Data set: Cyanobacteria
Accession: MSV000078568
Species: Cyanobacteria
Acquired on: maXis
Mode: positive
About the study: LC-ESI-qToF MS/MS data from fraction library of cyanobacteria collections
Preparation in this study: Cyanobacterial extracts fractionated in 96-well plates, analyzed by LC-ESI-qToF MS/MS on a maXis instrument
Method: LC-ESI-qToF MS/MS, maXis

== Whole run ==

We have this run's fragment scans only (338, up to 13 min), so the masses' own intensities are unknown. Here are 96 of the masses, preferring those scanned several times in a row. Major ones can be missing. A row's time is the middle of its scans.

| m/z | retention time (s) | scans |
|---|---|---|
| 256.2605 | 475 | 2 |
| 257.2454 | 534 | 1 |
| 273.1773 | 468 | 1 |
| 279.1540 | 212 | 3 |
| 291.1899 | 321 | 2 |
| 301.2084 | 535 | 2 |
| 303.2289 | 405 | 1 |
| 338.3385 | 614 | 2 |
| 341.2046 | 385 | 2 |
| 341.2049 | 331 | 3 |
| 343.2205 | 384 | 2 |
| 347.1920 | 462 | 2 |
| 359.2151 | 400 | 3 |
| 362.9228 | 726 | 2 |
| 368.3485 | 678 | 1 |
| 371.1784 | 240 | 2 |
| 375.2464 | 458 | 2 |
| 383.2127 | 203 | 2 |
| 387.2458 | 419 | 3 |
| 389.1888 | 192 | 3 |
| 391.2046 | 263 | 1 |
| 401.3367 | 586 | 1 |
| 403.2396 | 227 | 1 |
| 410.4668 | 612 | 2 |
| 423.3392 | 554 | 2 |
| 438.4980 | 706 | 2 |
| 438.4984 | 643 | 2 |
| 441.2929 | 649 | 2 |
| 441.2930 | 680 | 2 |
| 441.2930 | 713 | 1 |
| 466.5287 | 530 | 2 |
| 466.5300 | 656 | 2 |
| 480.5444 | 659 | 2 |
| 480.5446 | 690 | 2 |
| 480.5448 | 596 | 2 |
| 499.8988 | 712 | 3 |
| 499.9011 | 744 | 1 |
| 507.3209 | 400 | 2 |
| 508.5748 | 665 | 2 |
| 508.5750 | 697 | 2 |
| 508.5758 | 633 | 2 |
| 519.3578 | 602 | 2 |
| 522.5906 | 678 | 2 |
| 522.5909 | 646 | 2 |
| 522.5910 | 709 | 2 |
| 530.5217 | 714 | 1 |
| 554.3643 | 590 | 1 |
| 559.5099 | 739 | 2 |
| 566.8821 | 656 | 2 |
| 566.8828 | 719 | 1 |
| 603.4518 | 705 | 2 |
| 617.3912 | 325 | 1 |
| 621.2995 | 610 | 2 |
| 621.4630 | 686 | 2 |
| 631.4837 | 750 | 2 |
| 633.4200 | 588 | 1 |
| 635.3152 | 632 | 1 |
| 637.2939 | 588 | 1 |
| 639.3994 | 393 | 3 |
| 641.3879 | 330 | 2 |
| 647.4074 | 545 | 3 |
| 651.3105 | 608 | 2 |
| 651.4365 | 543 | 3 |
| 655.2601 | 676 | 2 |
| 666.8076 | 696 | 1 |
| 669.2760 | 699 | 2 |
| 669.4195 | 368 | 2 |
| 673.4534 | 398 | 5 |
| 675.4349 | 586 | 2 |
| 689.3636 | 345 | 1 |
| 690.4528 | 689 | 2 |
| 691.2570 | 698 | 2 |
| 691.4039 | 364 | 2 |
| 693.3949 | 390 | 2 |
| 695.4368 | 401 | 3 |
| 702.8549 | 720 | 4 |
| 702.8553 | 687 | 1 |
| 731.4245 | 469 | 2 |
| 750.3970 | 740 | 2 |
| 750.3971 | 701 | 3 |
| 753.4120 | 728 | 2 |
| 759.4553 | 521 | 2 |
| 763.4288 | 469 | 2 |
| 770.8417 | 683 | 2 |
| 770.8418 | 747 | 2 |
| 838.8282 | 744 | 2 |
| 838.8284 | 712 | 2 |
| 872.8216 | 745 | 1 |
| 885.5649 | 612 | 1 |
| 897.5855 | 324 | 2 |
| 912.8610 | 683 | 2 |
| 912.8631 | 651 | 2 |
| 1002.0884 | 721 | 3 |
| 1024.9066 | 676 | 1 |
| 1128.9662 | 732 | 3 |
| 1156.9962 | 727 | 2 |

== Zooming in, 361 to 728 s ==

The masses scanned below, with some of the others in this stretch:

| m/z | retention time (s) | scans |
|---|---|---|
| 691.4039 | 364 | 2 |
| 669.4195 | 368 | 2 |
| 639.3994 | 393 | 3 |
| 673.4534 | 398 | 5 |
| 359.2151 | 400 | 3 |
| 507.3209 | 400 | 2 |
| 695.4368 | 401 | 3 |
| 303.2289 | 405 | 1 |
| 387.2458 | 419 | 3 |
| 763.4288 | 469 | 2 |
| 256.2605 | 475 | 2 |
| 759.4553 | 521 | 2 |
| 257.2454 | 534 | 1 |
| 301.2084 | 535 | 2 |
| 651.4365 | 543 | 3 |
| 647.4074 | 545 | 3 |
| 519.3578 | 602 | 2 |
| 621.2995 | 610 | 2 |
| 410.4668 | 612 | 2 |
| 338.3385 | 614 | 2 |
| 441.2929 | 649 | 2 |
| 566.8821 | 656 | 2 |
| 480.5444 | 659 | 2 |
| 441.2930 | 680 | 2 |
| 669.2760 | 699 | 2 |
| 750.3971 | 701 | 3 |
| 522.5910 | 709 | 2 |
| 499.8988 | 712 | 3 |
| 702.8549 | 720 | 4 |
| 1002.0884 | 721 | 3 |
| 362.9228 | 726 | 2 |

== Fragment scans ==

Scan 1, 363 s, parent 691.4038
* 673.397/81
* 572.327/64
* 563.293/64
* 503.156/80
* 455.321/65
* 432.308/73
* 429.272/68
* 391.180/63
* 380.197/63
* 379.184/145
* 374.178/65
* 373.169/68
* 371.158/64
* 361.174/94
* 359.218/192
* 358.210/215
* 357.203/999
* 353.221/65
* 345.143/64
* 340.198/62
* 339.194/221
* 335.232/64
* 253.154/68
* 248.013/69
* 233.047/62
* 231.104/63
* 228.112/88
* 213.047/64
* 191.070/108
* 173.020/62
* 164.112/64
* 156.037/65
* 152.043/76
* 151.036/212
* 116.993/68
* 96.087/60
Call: Best ion formula, uncertain: C38H59O11+.
Peaks: 673.397: C38H57O10+; 455.321: C22H47O9+; 429.272: C19H41O10+; 371.158: C14H27O11+; 361.174: C13H29O11+; 359.218: C22H31O4+; 357.203: C22H29O4+; 353.221: C16H33O8+; 345.143: C12H25O11+; 339.194: C22H27O3+; 233.047: C12H9O5+; 231.104: C14H15O3+; 191.070: C11H11O3+

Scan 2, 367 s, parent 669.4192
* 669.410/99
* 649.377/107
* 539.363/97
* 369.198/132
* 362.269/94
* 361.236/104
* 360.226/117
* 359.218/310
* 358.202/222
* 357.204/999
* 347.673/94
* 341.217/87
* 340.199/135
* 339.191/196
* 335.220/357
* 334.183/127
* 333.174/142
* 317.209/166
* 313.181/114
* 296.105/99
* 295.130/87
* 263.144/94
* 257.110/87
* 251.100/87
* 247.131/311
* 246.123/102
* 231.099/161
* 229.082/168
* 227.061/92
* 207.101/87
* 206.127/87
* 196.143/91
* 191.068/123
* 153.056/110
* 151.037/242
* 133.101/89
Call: Ion C34H62NaO11+, likely [M+Na]+ of C34H62O11; structure open. Another ion of the same compound would help confirm this.
Peaks: 539.363: C30H51O8+; 341.217: C15H33O8+; 313.181: C20H25O3+; 263.144: C19H19O+; 191.068: C9H12NaO3+; 153.056: C8H9O3+; 133.101: C10H13+

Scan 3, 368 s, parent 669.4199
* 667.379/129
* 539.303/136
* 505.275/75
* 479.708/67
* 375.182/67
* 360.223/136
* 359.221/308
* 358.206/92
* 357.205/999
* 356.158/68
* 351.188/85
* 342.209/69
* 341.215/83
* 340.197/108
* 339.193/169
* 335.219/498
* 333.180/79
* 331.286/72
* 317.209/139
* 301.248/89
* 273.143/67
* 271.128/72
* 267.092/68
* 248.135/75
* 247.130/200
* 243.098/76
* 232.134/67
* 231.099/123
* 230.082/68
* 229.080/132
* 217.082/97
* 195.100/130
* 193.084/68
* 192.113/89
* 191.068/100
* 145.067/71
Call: Best ion formula, uncertain: C34H62NaO11+. Another ion of the same compound would help confirm this.
Peaks: 375.182: C14H31O11+; 341.215: C15H33O8+; 331.286: C19H39O4+; 301.248: C19H34NaO+; 273.143: C15H22NaO3+; 247.130: C13H20NaO3+; 217.082: C11H14NaO3+

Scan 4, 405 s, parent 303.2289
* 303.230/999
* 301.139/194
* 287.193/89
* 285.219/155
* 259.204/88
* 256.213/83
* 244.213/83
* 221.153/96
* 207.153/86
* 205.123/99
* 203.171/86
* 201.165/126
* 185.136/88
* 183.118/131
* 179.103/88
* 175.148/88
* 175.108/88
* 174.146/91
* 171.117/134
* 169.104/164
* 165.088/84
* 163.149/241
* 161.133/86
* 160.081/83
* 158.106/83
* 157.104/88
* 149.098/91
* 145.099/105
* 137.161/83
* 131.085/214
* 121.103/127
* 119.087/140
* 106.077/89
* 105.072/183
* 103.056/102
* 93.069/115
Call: Best ion formula, uncertain: C20H31O2+.

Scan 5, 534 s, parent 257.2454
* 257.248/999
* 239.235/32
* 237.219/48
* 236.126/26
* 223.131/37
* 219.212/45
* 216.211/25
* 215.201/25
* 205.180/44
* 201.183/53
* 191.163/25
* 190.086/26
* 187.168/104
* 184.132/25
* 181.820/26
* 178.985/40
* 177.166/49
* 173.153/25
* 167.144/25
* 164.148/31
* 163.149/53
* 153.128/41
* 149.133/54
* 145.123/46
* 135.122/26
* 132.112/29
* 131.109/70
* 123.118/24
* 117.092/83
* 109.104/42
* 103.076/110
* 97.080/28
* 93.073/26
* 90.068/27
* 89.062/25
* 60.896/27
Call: Best ion formula, uncertain: C16H33O2+.

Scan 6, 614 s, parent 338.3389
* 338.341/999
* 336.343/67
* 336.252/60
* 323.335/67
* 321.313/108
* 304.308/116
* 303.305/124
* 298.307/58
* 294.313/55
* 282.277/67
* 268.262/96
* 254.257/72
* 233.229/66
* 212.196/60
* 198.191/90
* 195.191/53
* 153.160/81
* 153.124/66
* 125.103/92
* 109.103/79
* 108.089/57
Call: Best ion formula, uncertain: C22H44NO+. A better scan would help confirm this.

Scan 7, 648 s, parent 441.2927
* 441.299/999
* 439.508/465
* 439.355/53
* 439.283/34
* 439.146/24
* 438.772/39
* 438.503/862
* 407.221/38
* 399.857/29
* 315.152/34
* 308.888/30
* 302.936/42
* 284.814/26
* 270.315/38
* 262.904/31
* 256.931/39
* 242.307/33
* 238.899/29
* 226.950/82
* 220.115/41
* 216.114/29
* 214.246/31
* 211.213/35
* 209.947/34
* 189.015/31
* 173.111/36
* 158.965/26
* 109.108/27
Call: Best ion formula, uncertain: C26H42NaO4+. Much of the strong signal is not assigned to this ion.

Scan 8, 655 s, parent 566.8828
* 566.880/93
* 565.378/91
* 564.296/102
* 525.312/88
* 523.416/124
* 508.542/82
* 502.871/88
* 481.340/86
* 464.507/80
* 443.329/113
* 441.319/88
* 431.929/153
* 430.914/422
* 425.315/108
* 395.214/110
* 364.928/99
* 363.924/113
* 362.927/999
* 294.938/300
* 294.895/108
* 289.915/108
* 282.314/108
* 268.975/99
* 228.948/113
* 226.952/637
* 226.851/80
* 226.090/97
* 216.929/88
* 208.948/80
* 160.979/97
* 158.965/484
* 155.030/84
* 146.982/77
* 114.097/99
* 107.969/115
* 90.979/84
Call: Likely inorganic or metal-containing ion. A better scan would help confirm this.

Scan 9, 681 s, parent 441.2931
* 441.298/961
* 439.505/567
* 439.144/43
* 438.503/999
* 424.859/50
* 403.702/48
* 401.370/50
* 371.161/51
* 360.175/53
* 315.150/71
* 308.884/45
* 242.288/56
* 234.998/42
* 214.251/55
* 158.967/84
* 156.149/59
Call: Best ion formula, uncertain: C26H42NaO4+. Much of the strong signal is not assigned to this ion.

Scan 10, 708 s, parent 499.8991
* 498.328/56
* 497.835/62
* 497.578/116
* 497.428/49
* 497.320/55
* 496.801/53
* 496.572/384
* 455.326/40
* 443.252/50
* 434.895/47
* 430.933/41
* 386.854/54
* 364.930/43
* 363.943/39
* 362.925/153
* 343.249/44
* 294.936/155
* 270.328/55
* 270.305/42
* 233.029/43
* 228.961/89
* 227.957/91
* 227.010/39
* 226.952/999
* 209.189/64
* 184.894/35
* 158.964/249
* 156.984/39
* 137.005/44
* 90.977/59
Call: Likely inorganic or metal-containing ion.

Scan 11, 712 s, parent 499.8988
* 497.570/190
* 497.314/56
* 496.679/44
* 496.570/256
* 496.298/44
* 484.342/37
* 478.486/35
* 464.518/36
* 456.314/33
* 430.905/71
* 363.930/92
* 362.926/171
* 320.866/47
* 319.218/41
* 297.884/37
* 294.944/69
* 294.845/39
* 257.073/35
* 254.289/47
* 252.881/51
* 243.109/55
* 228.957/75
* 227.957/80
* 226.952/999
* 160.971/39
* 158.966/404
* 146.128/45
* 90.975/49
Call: Likely inorganic or metal-containing ion.

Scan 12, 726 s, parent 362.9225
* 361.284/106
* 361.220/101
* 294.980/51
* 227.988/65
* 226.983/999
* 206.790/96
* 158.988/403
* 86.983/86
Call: Likely salt cluster ion.

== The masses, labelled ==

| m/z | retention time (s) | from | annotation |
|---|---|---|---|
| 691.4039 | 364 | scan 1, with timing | tentatively C38H59O11+, though it may just be [M+2Na-H]+ of the molecule that gives 669.4195 (C34H62O11) |
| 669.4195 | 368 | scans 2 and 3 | probably C34H62O11 [M+Na]+ |
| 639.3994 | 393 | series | probably a PEG-type polymer or detergent, in a series with steps of C2H4O |
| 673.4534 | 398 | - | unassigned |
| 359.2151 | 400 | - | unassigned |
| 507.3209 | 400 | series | probably a PEG-type polymer or detergent, in a series with steps of C2H4O |
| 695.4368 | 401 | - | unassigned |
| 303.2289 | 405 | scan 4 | tentatively C20H31O2+ |
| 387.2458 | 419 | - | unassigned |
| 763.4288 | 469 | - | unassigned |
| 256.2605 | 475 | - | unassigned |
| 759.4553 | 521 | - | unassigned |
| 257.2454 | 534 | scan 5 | tentatively C16H33O2+ |
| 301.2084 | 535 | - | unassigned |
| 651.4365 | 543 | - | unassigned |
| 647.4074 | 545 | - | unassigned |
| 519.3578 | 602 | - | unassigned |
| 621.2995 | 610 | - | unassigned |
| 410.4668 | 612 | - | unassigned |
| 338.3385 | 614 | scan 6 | tentatively C22H44NO+ |
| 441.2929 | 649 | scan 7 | tentatively C26H42NaO4+ (the spectrum may be mixed) |
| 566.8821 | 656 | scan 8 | probably an inorganic or metal-containing ion |
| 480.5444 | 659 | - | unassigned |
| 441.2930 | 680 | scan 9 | tentatively C26H42NaO4+ (the spectrum may be mixed) |
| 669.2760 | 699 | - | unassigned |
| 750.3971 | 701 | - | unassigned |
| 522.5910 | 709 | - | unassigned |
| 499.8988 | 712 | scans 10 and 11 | probably an inorganic or metal-containing ion |
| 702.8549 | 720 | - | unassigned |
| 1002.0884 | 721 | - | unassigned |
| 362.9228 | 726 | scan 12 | probably a salt cluster ion |